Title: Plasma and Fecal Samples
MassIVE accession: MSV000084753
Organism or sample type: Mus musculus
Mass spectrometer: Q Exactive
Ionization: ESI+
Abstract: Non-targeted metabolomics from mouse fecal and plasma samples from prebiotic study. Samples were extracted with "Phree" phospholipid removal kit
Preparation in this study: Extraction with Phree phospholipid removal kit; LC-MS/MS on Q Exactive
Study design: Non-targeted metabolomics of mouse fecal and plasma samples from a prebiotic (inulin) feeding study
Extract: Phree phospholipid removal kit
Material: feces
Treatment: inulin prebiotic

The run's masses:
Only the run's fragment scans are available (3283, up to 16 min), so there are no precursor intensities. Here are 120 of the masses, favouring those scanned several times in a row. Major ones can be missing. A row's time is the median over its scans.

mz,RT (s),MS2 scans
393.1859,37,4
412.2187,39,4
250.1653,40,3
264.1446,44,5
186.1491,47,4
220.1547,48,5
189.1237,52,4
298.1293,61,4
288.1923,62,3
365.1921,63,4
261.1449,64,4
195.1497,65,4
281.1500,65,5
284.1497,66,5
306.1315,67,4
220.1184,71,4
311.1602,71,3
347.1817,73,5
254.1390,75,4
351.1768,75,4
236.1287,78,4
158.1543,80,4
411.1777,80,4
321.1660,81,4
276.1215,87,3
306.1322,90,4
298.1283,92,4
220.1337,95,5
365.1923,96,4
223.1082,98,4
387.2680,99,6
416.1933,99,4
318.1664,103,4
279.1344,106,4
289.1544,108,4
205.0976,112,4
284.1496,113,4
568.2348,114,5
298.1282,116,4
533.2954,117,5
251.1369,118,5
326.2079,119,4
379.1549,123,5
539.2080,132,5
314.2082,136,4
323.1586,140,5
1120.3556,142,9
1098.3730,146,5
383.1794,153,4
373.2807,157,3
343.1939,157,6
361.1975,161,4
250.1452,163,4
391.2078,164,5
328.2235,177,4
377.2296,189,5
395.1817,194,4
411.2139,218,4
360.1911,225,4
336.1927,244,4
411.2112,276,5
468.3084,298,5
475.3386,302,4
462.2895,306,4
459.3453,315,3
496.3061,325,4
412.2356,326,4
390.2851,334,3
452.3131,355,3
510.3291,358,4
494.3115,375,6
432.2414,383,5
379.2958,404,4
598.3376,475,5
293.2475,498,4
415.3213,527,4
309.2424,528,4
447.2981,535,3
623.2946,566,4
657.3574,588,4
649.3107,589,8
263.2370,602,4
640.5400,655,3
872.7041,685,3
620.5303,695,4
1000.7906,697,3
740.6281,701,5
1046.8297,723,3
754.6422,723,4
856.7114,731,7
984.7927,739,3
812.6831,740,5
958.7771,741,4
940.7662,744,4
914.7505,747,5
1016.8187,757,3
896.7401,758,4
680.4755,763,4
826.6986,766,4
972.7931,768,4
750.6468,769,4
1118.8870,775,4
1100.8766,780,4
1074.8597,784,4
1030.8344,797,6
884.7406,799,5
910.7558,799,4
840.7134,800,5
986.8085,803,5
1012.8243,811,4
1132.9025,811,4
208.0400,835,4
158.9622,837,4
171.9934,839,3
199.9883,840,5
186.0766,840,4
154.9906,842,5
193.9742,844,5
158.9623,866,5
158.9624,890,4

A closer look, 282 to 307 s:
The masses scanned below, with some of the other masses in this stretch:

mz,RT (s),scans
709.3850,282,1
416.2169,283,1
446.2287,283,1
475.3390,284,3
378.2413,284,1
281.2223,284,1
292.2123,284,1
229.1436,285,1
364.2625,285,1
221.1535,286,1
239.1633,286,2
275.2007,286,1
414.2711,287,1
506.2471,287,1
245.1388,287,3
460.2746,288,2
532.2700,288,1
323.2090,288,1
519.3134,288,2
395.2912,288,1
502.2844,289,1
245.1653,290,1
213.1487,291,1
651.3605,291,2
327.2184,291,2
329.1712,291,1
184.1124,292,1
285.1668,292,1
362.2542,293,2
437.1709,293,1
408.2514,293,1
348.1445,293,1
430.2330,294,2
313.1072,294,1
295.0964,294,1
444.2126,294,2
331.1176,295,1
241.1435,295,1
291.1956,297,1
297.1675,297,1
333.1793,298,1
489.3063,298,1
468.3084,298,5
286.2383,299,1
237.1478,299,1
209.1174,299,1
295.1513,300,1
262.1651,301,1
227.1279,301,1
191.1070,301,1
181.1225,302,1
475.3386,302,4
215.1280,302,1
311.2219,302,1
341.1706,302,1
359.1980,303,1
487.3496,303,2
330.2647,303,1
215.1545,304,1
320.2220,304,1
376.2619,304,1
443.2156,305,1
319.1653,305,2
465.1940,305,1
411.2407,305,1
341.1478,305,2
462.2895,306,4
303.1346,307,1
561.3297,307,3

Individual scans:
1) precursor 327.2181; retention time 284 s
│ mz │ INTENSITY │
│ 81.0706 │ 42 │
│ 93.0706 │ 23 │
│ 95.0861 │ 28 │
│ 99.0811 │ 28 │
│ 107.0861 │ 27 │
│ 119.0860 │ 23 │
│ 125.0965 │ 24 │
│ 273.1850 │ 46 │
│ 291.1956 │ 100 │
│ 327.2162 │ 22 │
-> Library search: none. No formula scored well. Low-mass fragments fit 125.0965 C8H13O+, 119.0860 C9H11+, 107.0861 C8H11+, 99.0811 C6H11O+, 95.0861 C7H11+, 93.0706 C7H9+, 81.0706 C6H9+.

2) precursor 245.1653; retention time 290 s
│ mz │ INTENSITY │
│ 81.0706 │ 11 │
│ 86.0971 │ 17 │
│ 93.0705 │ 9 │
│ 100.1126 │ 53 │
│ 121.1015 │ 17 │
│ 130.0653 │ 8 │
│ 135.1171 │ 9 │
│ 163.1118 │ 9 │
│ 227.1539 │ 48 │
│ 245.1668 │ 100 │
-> Composition C15H21N2O+; not identified further. (p = 0.92).
Fragment ions:
  81.0706 C6H9+
  86.0971 C5H12N+
  93.0705 C7H9+
  100.1126 C6H14N+
  121.1015 C9H13+
  130.0653 C9H8N+
  135.1171 C10H15+
  163.1118 C11H15O+ loss of C4H6N2
  227.1539 C15H19N2+ loss of H2O
  245.1668 C15H21N2O+ precursor

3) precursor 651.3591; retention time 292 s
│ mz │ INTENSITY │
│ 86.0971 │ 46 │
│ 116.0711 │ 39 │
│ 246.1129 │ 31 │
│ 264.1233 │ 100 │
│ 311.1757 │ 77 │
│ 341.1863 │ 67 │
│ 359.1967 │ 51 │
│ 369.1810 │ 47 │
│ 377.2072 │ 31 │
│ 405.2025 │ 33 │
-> Likely formula C32H50N4O10 ([M+H]+, ion C32H51N4O10+). (p = 0.88). Likely class: Carboxylic acids and derivatives.
Fragment ions:
  86.0971 C5H12N+
  116.0711 C5H10NO2+
  246.1129 C14H16NO3+
  264.1233 C14H18NO4+
  311.1757 C19H23N2O2+
  341.1863 C20H25N2O3+
  359.1967 C20H27N2O4+
  369.1810 C21H25N2O4+
  377.2072 C20H29N2O5+
  405.2025 C21H29N2O6+

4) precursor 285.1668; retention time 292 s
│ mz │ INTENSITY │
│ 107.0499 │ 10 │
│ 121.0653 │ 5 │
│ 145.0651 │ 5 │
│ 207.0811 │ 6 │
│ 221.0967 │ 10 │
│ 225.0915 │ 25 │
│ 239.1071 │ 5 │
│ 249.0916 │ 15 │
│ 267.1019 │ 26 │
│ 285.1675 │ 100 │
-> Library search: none. No formula scored well.

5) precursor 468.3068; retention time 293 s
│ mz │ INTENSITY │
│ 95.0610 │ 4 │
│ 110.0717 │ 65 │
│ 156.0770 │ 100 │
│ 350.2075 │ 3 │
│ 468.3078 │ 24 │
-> Likely formula C24H41N3O6 ([M+H]+, ion C24H42N3O6+). (p = 0.97). Likely class: Carboxylic acids and derivatives.
Fragment ions:
  110.0717 C5H8N3+
  156.0770 C6H10N3O2+
  468.3078 C24H42N3O6+ precursor

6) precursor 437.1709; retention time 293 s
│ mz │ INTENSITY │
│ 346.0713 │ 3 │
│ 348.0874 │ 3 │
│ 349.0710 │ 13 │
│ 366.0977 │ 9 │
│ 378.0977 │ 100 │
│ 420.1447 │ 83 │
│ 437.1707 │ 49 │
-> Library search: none. Ranked ion formulas (unconfirmed): C24H25N2O6+ 0.67; C16H29N4O8S+ 0.30. If C24H25N2O6+: fragment formulas: 420.1447 C24H22NO6+, 378.0977 C21H16NO6+, 366.0977 C20H16NO6+, 349.0710 C20H13O6+. Losses from the precursor: NH3 to 420.1447, C3H9N to 378.0977.

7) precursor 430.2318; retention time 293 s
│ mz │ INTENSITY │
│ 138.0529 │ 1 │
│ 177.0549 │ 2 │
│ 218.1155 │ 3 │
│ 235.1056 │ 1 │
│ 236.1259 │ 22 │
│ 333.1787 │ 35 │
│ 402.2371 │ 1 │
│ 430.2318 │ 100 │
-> Likely formula C21H33N3O5 ([M+Na]+, ion C21H33N3NaO5+). (p = 0.95).
Fragment ions:
  138.0529 C5H9NNaO2+
  177.0549 C10H9O3+
  218.1155 C11H17NNaO2+
  236.1259 C11H19NNaO3+
  333.1787 C16H26N2NaO4+ loss of C5H7NO
  402.2371 C20H33N3NaO4+ loss of CO
  430.2318 C21H33N3NaO5+ precursor

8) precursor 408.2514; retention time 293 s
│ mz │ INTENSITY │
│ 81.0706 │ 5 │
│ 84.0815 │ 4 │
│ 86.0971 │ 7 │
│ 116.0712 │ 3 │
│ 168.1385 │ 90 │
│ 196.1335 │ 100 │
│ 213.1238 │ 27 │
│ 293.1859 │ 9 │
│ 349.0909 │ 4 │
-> Comes out with scan 7, and the two masses fit one molecule, C21H33N3O5, as [M+Na]+ there and [M+H]+ here. So this ion is probably C21H34N3O5+.
Fragment ions:
  81.0706 C6H9+
  86.0971 C5H12N+
  168.1385 C10H18NO+
  196.1335 C11H18NO2+
  213.1238 C10H17N2O3+
  293.1859 C16H25N2O3+

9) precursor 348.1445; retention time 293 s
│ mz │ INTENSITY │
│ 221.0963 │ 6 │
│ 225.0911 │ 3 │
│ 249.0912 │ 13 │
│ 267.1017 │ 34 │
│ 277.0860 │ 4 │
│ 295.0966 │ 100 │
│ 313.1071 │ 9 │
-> Composition C18H22NO6+; not identified further. (p = 0.99).
Fragment ions:
  221.0963 C16H13O+
  249.0912 C17H13O2+
  267.1017 C17H15O3+
  277.0860 C18H13O3+
  295.0966 C18H15O4+ loss of 2 H2O + NH3
  313.1071 C18H17O5+ loss of H2O + NH3

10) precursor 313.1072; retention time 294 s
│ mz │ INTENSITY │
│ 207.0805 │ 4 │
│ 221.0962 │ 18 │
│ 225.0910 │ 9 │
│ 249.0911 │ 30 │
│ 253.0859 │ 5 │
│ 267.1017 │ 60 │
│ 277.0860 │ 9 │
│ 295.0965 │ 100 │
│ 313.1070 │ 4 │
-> Likely formula C18H16O5 ([M+H]+, ion C18H17O5+). (p = 0.88).
Fragment ions:
  221.0962 C16H13O+ loss of C2H4O4
  225.0910 C15H13O2+ loss of C3H4O3
  249.0911 C17H13O2+ loss of CH2O2 + H2O
  253.0859 C16H13O3+ loss of C2H4O2
  267.1017 C17H15O3+ loss of CH2O2
  277.0860 C18H13O3+ loss of 2 H2O
  295.0965 C18H15O4+ loss of H2O
  313.1070 C18H17O5+ precursor

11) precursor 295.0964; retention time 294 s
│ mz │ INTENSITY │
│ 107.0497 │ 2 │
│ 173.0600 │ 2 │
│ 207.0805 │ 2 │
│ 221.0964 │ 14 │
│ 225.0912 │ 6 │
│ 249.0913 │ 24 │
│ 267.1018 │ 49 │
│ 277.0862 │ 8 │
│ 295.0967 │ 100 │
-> Elutes with scan 10, and together they fit one molecule, C18H16O5, as [M+H]+ there and [M+H-H2O]+ here. That would make the ion C18H15O4+.
Fragment ions:
  207.0805 C15H11O+ loss of C3H4O3
  221.0964 C16H13O+ loss of C2H2O3
  225.0912 C15H13O2+ loss of C3H2O2
  249.0913 C17H13O2+ loss of CH2O2
  267.1018 C17H15O3+ loss of CO
  277.0862 C18H13O3+ loss of H2O
  295.0967 C18H15O4+ precursor

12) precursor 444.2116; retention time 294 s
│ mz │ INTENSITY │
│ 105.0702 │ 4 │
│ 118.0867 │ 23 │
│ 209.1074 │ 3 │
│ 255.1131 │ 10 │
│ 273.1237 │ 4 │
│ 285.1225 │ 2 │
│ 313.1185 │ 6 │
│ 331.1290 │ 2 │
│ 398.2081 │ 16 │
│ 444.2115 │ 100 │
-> Ion formula probably C23H30N3O6+. (p = 0.82). Likely class: Carboxylic acids and derivatives.
Fragment ions:
  105.0702 C8H9+
  118.0867 C5H12NO2+
  209.1074 C14H13N2+
  255.1131 C15H15N2O2+
  273.1237 C15H17N2O3+
  313.1185 C17H17N2O4+
  331.1290 C17H19N2O5+
  398.2081 C22H28N3O4+ loss of CH2O2
  444.2115 C23H30N3O6+ precursor
Possible structures for C23H29N3O6 [M+H]+ (probability):
  CC(C)CC(NC(Cc1cncn1C(Cc1ccccc1)C1=COCO1)C(=O)O)C(=O)O (50%)
  none of these (50%)

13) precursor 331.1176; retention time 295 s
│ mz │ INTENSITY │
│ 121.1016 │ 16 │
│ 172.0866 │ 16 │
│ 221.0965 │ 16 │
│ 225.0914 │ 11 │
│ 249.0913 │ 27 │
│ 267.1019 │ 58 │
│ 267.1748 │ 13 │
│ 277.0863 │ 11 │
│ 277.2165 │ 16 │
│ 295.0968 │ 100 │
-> Likely formula C18H18O6 ([M+H]+, ion C18H19O6+). (p = 0.95).
Fragment ions:
  121.1016 C9H13+
  221.0965 C16H13O+
  225.0914 C15H13O2+
  249.0913 C17H13O2+
  267.1019 C17H15O3+ loss of CH2O2 + H2O
  277.0863 C18H13O3+ loss of 3 H2O
  295.0968 C18H15O4+ loss of 2 H2O

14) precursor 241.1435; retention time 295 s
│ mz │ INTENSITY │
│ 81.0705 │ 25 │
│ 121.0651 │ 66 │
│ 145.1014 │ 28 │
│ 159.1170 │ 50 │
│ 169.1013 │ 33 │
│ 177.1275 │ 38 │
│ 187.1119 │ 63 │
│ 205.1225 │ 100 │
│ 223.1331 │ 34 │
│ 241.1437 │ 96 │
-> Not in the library, but it fragments like Isolactarorufin (CC1(C)CC2C(C1)C(C)(O)C13CC1(COC3=O)C2O) offset by -26.0157 = -C2H2. Ion C13H21O4+, neutral C13H20O4. The scaffold is a hypothesis.
Fragment ions:
  81.0705 C6H9+
  121.0651 C8H9O+
  145.1014 C11H13+
  159.1170 C12H15+
  169.1013 C13H13+
  177.1275 C12H17O+ loss of CH2O2 + H2O
  187.1119 C13H15O+ loss of 3 H2O
  205.1225 C13H17O2+ loss of 2 H2O
  223.1331 C13H19O3+ loss of H2O
  241.1437 C13H21O4+ precursor

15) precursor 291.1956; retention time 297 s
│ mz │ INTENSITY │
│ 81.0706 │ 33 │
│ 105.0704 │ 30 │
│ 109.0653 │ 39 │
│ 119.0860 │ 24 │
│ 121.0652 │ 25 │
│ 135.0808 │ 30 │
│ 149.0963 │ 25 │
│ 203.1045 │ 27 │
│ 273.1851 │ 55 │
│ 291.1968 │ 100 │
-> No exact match. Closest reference: 8-[3-oxo-2-[(E)-pent-2-enyl]cyclopenten-1-yl]octanoic acid, CCC=CCC1=C(CCCCCCCC(=O)O)CCC1=O ([M+H]+ 293.2111), shifted by -2.0157 (-H2). Likely C18H26O3, observed as [M+H]+. Probably two fewer hydrogens (one more ring or double bond); the site is not known. The scaffold is a hypothesis.
Fragment ions:
  81.0706 C6H9+
  105.0704 C8H9+
  109.0653 C7H9O+
  119.0860 C9H11+
  121.0652 C8H9O+
  135.0808 C9H11O+
  149.0963 C10H13O+
  273.1851 C18H25O2+ loss of H2O
  291.1968 C18H27O3+ precursor

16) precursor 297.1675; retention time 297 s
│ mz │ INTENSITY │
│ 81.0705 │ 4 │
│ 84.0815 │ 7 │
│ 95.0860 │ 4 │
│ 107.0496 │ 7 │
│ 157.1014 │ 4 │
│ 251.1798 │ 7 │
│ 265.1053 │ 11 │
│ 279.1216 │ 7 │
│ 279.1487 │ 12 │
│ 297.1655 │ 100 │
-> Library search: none. No formula scored well. Low-mass fragments fit 157.1014 C12H13+, 95.0860 C7H11+, 84.0815 C5H10N+, 81.0705 C6H9+. Commonly read as 84.0815 (lysine or pipecolate immonium), though other structures fit.

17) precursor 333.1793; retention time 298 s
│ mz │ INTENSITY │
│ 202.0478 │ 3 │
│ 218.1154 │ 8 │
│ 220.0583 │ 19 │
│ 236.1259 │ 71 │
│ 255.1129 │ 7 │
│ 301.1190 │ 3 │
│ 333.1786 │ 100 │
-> Likely formula C16H26N2O4 ([M+Na]+, ion C16H26N2NaO4+). (p = 0.99). Likely class: Carboxylic acids and derivatives.
Fragment ions:
  218.1154 C11H17NNaO2+
  220.0583 C9H11NNaO4+
  236.1259 C11H19NNaO3+ loss of C5H7NO
  333.1786 C16H26N2NaO4+ precursor
Possible structures for C16H26N2O4 [M+Na]+ (probability):
  O=C(CCC(=O)N1CCCC1C(=O)O)NC1CCCCCC1 (17%)
  none of these (83%)

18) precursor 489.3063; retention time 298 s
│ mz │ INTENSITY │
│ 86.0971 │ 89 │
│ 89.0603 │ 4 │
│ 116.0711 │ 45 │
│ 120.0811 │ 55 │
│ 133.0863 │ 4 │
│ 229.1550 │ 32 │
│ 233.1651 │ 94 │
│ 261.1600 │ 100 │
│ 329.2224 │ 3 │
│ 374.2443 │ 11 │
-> Likely formula C26H40N4O5 ([M+H]+, ion C26H41N4O5+). (p = 0.99). Likely class: Polypeptides.
Fragment ions:
  86.0971 C5H12N+
  116.0711 C5H10NO2+
  120.0811 C8H10N+
  229.1550 C11H21N2O3+
  233.1651 C14H21N2O+
  261.1600 C15H21N2O2+
  374.2443 C21H32N3O3+
Possible structures for C26H40N4O5 [M+H]+ (probability):
  CCC(C)C(N)C(=O)NC(Cc1ccccc1)C(=O)NC(C(=O)N1CCCC1C(=O)O)C(C)CC (in silico) (9%)
  CCC(C)C(N)C(=O)NC(Cc1ccccc1)C(=O)NC(CC(C)C)C(=O)N1CCCC1C(=O)O (in silico) (3%)
  CCC(C)C(NC(=O)C(Cc1ccccc1)NC(=O)C(N)CC(C)C)C(=O)N1CCCC1C(=O)O (in silico) (3%)
  none of these (85%)

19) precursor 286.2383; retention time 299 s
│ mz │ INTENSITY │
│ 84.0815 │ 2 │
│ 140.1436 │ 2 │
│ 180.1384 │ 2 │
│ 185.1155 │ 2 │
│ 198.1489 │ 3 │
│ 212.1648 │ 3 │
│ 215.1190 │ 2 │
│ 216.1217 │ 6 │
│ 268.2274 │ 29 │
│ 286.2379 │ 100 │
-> Likely formula C16H31NO3 ([M+H]+, ion C16H32NO3+). (p = 0.93).
Fragment ions:
  84.0815 C5H10N+
  140.1436 C9H18N+
  198.1489 C11H20NO2+ loss of C5H12O
  212.1648 C12H22NO2+ loss of C4H10O
  268.2274 C16H30NO2+ loss of H2O
  286.2379 C16H32NO3+ precursor

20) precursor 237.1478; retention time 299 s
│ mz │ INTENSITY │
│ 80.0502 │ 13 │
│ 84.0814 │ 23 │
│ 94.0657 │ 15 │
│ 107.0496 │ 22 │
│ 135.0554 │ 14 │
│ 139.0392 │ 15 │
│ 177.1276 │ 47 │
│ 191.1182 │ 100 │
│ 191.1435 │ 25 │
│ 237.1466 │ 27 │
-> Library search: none. No formula scored well. Losses from the precursor: CH2O2 to 191.1435, C2H4O2 to 177.1276. Low-mass fragments fit 139.0392 C7H7O3+, 107.0496 C7H7O+, 84.0814 C5H10N+. Commonly read as 84.0814 (lysine or pipecolate immonium), though other structures fit.

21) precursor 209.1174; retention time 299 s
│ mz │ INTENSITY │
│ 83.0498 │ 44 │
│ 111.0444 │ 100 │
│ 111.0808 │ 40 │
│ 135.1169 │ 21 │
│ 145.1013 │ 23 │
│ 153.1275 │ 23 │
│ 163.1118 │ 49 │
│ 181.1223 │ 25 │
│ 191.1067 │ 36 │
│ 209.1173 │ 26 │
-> Composition C12H17O3+; not identified further. May be an in-source fragment. (p = 1.00).
Fragment ions:
  83.0498 C5H7O+
  111.0444 C6H7O2+ loss of C6H10O
  111.0808 C7H11O+ loss of C5H6O2
  135.1169 C10H15+ loss of C2H2O3
  145.1013 C11H13+ loss of CH2O2 + H2O
  153.1275 C10H17O+ loss of C2O2
  163.1118 C11H15O+ loss of CH2O2
  181.1223 C11H17O2+ loss of CO
  191.1067 C12H15O2+ loss of H2O
  209.1173 C12H17O3+ precursor

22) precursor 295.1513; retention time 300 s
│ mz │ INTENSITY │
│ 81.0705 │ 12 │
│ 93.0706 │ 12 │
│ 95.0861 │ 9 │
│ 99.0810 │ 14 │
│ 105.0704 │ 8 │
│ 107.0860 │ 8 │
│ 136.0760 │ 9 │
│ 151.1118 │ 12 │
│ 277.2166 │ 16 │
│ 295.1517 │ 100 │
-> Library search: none. No formula scored well. Low-mass fragments fit 136.0760 C8H10NO+, 107.0860 C8H11+, 105.0704 C8H9+, 99.0810 C6H11O+, 95.0861 C7H11+, 93.0706 C7H9+, 81.0705 C6H9+. Commonly read as 136.0760 (tyrosine immonium), though other structures fit.

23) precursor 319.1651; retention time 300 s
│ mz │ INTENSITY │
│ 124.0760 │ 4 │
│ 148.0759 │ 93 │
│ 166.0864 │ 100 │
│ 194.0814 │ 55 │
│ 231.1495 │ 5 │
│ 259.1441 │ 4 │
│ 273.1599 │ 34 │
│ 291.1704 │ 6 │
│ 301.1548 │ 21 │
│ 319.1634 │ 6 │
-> Likely formula C17H22N2O4 ([M+H]+, ion C17H23N2O4+). (p = 0.95).
Fragment ions:
  124.0760 C7H10NO+
  148.0759 C9H10NO+
  166.0864 C9H12NO2+
  194.0814 C10H12NO3+
  231.1495 C14H19N2O+ loss of C3H4O3
  259.1441 C15H19N2O2+ loss of C2H4O2
  273.1599 C16H21N2O2+ loss of CH2O2
  291.1704 C16H23N2O3+ loss of CO
  301.1548 C17H21N2O3+ loss of H2O
  319.1634 C17H23N2O4+ precursor

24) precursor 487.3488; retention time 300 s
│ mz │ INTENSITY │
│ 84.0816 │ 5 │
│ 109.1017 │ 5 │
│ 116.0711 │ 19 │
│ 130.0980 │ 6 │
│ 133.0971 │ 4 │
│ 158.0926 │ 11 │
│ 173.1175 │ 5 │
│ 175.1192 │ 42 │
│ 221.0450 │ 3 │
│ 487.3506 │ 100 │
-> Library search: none. Ranked ion formulas (unconfirmed): C24H47N4O6+ 0.14. Low-mass fragments fit 173.1175 C9H17O3+, 158.0926 C6H12N3O2+, 133.0971 C5H13N2O2+, 130.0980 C5H12N3O+, 116.0711 C5H10NO2+, 109.1017 C8H13+, 84.0816 C5H10N+.

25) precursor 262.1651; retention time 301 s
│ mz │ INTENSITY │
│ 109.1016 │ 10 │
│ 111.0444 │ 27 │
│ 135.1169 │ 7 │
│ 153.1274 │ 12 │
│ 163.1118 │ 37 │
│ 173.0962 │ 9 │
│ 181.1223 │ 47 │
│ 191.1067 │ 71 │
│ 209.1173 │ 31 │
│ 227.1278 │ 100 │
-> Likely formula C12H20O5 ([M+NH4]+, ion C12H24NO5+). (p = 0.99).
Fragment ions:
  109.1016 C8H13+
  111.0444 C6H7O2+
  135.1169 C10H15+
  153.1274 C10H17O+
  163.1118 C11H15O+
  173.0962 C12H13O+
  181.1223 C11H17O2+
  191.1067 C12H15O2+
  209.1173 C12H17O3+ loss of 2 H2O + NH3
  227.1278 C12H19O4+ loss of H2O + NH3

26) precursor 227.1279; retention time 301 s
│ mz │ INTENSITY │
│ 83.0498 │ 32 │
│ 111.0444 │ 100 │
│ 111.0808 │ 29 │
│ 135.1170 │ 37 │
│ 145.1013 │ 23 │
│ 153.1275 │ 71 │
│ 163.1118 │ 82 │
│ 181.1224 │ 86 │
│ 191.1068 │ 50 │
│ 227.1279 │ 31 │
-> Comes out with scan 25, and together they fit one molecule, C12H20O5, as [M+NH4]+ there and [M+H-H2O]+ here. That would make the ion C12H19O4+.
Fragment ions:
  83.0498 C5H7O+
  111.0444 C6H7O2+
  111.0808 C7H11O+
  135.1170 C10H15+ loss of C2H4O4
  145.1013 C11H13+
  153.1275 C10H17O+ loss of C2H2O3
  163.1118 C11H15O+ loss of CH2O2 + H2O
  181.1224 C11H17O2+ loss of CH2O2
  191.1068 C12H15O2+ loss of 2 H2O
  227.1279 C12H19O4+ precursor

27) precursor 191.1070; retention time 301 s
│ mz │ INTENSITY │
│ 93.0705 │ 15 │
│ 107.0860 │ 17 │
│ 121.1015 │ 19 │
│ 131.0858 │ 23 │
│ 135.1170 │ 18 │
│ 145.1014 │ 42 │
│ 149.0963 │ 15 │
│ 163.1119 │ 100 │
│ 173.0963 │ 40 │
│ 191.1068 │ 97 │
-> Composition C12H15O2+; not identified further. (p = 1.00).
Fragment ions:
  93.0705 C7H9+ loss of C5H6O2
  107.0860 C8H11+ loss of C4H4O2
  121.1015 C9H13+ loss of C3H2O2
  131.0858 C10H11+ loss of C2H4O2
  135.1170 C10H15+ loss of C2O2
  145.1014 C11H13+ loss of CH2O2
  149.0963 C10H13O+ loss of C2H2O
  163.1119 C11H15O+ loss of CO
  173.0963 C12H13O+ loss of H2O
  191.1068 C12H15O2+ precursor

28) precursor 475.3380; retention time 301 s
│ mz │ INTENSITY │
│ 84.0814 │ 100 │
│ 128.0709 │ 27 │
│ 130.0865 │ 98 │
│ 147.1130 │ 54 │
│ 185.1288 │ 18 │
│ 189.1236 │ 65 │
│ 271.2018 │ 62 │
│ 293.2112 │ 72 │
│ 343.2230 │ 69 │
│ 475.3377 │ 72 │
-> Ion formula probably C24H47N2O7+. (p = 0.59).
Fragment ions:
  84.0814 C5H10N+
  128.0709 C6H10NO2+
  130.0865 C6H12NO2+
  147.1130 C6H15N2O2+
  185.1288 C9H17N2O2+
  189.1236 C8H17N2O3+
  271.2018 C14H27N2O3+
  343.2230 C17H31N2O5+
  475.3377 C24H47N2O7+ precursor

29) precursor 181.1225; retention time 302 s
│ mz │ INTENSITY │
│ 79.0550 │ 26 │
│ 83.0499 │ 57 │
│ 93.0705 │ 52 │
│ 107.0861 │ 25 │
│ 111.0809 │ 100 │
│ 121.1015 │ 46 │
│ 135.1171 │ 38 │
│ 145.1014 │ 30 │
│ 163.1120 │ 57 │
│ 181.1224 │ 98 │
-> Composition C11H17O2+; not identified further. (p = 1.00).
Fragment ions:
  79.0550 C6H7+
  83.0499 C5H7O+ loss of C6H10O
  93.0705 C7H9+ loss of C4H8O2
  107.0861 C8H11+ loss of C3H6O2
  111.0809 C7H11O+ loss of C4H6O
  121.1015 C9H13+ loss of C2H4O2
  135.1171 C10H15+ loss of CH2O2
  145.1014 C11H13+ loss of 2 H2O
  163.1120 C11H15O+ loss of H2O
  181.1224 C11H17O2+ precursor

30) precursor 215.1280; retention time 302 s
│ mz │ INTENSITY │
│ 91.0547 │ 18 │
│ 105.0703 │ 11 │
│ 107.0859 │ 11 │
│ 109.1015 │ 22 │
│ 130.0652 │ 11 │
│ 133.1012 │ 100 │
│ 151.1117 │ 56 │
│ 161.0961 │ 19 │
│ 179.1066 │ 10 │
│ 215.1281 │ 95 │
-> Tentatively the lipid FA 11:2;O2 (C11H18O4, [M+H]+). (p = 0.61).
Fragment ions:
  91.0547 C7H7+
  105.0703 C8H9+
  107.0859 C8H11+
  109.1015 C8H13+
  133.1012 C10H13+
  151.1117 C10H15O+ loss of CH2O2 + H2O
  161.0961 C11H13O+ loss of 3 H2O
  179.1066 C11H15O2+ loss of 2 H2O
  215.1281 C11H19O4+ precursor

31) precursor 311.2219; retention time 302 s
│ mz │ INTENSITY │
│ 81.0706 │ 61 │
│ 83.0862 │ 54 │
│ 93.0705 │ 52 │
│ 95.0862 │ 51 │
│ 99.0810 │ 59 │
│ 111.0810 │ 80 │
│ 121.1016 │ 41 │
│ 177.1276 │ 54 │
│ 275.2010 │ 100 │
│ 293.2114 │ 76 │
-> Composition C18H31O4+; not identified further. (p = 1.00).
Fragment ions:
  81.0706 C6H9+
  83.0862 C6H11+
  93.0705 C7H9+
  95.0862 C7H11+
  99.0810 C6H11O+
  111.0810 C7H11O+
  121.1016 C9H13+
  177.1276 C12H17O+
  275.2010 C18H27O2+ loss of 2 H2O
  293.2114 C18H29O3+ loss of H2O

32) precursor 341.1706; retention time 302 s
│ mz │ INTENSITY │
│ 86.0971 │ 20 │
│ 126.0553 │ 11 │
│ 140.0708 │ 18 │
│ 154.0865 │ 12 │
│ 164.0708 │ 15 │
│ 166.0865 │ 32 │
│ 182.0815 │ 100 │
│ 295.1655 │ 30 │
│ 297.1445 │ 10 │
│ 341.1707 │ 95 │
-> Composition C16H25N2O6+; not identified further. (p = 0.99). Likely class: Carboxylic acids and derivatives.
Fragment ions:
  86.0971 C5H12N+
  126.0553 C6H8NO2+
  140.0708 C7H10NO2+
  154.0865 C8H12NO2+
  164.0708 C9H10NO2+
  166.0865 C9H12NO2+
  182.0815 C9H12NO3+
  295.1655 C15H23N2O4+ loss of CH2O2
  297.1445 C14H21N2O5+ loss of C2H4O
  341.1707 C16H25N2O6+ precursor

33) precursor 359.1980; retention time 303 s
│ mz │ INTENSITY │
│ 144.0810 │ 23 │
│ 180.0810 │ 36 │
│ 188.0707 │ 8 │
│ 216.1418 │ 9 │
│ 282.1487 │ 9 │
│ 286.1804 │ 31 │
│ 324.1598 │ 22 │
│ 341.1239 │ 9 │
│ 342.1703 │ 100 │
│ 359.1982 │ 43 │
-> Likely formula C20H26N2O4 ([M+H]+, ion C20H27N2O4+). (p = 0.84).
Fragment ions:
  144.0810 C10H10N+
  180.0810 C13H10N+
  188.0707 C11H10NO2+
  282.1487 C18H20NO2+ loss of C2H7NO2
  286.1804 C18H24NO2+ loss of C2H3NO2
  324.1598 C20H22NO3+ loss of H2O + NH3
  342.1703 C20H24NO4+ loss of NH3
  359.1982 C20H27N2O4+ precursor
Possible structures for C20H26N2O4 [M+H]+ (probability):
  O=C(O)CCCCCCCC1NC(C(=O)O)Cc2c1[nH]c1ccccc21 (in silico) (17%)
  none of these (83%)

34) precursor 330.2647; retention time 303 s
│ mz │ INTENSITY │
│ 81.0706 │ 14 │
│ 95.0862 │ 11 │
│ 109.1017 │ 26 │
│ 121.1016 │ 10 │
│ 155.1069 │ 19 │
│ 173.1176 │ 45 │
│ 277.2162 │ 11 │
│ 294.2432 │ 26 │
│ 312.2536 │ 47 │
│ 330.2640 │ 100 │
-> Composition C18H36NO4+; not identified further. (p = 1.00).
Fragment ions:
  81.0706 C6H9+
  95.0862 C7H11+
  109.1017 C8H13+
  121.1016 C9H13+
  155.1069 C9H15O2+
  173.1176 C9H17O3+
  277.2162 C18H29O2+ loss of 2 H2O + NH3
  294.2432 C18H32NO2+ loss of 2 H2O
  312.2536 C18H34NO3+ loss of H2O
  330.2640 C18H36NO4+ precursor

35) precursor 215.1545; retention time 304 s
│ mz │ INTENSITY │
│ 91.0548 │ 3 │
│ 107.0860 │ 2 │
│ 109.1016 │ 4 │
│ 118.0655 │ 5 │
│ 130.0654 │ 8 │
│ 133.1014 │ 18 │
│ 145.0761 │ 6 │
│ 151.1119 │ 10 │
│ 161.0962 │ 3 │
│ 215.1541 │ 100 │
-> Ion formula probably C14H19N2+. (p = 0.82).
Fragment ions:
  91.0548 C7H7+
  107.0860 C8H11+
  109.1016 C8H13+
  118.0655 C8H8N+ loss of C6H11N
  130.0654 C9H8N+ loss of C5H11N
  133.1014 C10H13+ loss of C4H6N2
  145.0761 C9H9N2+ loss of C5H10
  215.1541 C14H19N2+ precursor

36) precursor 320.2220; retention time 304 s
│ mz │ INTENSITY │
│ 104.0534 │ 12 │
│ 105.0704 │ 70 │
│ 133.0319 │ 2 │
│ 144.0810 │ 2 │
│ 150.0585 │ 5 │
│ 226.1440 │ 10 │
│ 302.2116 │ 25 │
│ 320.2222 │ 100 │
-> Likely formula C19H29NO3 ([M+H]+, ion C19H30NO3+). (p = 0.88).
Fragment ions:
  105.0704 C8H9+
  226.1440 C12H20NO3+ loss of C7H10
  302.2116 C19H28NO2+ loss of H2O
  320.2222 C19H30NO3+ precursor
Possible structures for C19H29NO3 [M+H]+ (probability):
  O=C(O)CCCCCCCCCC(=O)NCCc1ccccc1 (in silico) (18%)
  none of these (82%)

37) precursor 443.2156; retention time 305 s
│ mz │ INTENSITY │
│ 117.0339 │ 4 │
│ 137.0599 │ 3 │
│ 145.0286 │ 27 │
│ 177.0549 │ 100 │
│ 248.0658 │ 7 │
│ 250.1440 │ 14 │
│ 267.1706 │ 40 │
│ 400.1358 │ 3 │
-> Level 3: related to the [M+H]+ ion of Diferuloyl putrescine, COc1cc(C=CC(=O)NCCCCNC(=O)C=Cc2ccc(O)c(OC)c2)ccc1O, with +H2 (+2.0157 Da). Likely C24H30N2O6, observed as [M+H]+. Suggests two more hydrogens (a reduced form). The link is tentative.
Fragment ions:
  117.0339 C8H5O+
  145.0286 C9H5O2+
  177.0549 C10H9O3+
  250.1440 C14H20NO3+
  267.1706 C14H23N2O3+

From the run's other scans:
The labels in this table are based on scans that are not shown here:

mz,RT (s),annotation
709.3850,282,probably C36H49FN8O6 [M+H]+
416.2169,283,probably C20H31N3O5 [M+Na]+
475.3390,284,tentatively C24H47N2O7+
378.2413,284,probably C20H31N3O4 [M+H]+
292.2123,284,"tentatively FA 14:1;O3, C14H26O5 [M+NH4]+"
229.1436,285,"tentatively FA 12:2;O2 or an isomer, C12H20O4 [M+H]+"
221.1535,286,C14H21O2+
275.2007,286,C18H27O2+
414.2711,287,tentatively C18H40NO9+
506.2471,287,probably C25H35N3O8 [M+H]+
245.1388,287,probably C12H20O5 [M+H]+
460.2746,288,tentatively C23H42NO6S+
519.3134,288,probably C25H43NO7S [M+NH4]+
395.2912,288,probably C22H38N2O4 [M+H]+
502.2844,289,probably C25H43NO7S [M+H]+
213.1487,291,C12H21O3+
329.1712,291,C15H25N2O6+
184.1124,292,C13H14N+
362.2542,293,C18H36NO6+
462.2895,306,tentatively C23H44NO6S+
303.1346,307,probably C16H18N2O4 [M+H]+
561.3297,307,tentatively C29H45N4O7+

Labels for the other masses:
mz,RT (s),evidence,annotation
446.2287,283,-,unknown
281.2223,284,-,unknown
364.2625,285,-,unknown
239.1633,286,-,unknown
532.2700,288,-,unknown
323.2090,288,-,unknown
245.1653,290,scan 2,C15H21N2O+
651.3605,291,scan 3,probably C32H50N4O10 [M+H]+
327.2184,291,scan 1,unknown
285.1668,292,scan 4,unknown
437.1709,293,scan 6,unknown
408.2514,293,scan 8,probably C21H33N3O5 [M+H]+
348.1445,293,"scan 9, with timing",probably [M+NH4]+ of the molecule that gives 331.1176 (C18H18O6)
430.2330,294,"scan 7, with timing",probably [M+Na]+ of the molecule that gives 408.2514 (C21H33N3O5)
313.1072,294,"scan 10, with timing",probably [M+H-H2O]+ of the molecule that gives 331.1176 (C18H18O6)
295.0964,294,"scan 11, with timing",probably [M+H-2H2O]+ of the molecule that gives 331.1176 (C18H18O6)
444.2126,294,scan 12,tentatively C23H30N3O6+
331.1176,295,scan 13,probably C18H18O6 [M+H]+
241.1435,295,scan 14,C13H21O4+
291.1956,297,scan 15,probably C18H26O3 [M+H]+
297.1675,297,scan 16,unknown
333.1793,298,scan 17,probably C16H26N2O4 [M+Na]+
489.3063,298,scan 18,probably C26H40N4O5 [M+H]+
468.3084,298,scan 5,probably C24H41N3O6 [M+H]+
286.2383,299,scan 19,probably C16H31NO3 [M+H]+
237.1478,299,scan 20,unknown
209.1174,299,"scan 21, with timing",probably [M+H-2H2O]+ of the molecule that gives 262.1651 (C12H20O5)
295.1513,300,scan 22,unknown
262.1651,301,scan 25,probably C12H20O5 [M+NH4]+
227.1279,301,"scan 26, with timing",probably [M+H-H2O]+ of the molecule that gives 262.1651 (C12H20O5)
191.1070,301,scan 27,C12H15O2+
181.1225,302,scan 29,C11H17O2+
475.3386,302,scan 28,tentatively C24H47N2O7+
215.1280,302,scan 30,"tentatively FA 11:2;O2, C11H18O4 [M+H]+"
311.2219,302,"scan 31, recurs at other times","C18H31O4+ (perhaps background, or a peak's tail)"
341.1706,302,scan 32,C16H25N2O6+
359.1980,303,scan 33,probably C20H26N2O4 [M+H]+
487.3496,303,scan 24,unknown
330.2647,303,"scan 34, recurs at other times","C18H36NO4+ (perhaps background, or a peak's tail)"
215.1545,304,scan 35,tentatively C14H19N2+
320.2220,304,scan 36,probably C19H29NO3 [M+H]+
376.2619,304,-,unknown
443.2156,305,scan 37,probably C24H30N2O6 [M+H]+
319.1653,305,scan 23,probably C17H22N2O4 [M+H]+
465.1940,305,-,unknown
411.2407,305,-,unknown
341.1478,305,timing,probably [M+Na]+ of the molecule that gives 319.1653 (C17H22N2O4)

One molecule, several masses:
- At 293 s, 2 masses probably come from one molecule, C21H33N3O5: 408.2514 [M+H]+ and 430.2330 [M+Na]+.
- At 295 s, 4 masses probably come from one molecule, C18H18O6: 331.1176 [M+H]+, 348.1445 [M+NH4]+, 313.1072 [M+H-H2O]+ and 295.0964 [M+H-2H2O]+.
- At 301 s, 3 masses probably come from one molecule, C12H20O5: 262.1651 [M+NH4]+, 227.1279 [M+H-H2O]+ and 209.1174 [M+H-2H2O]+.
- At 305 s, 2 masses probably come from one molecule, C17H22N2O4: 319.1653 [M+H]+ and 341.1478 [M+Na]+.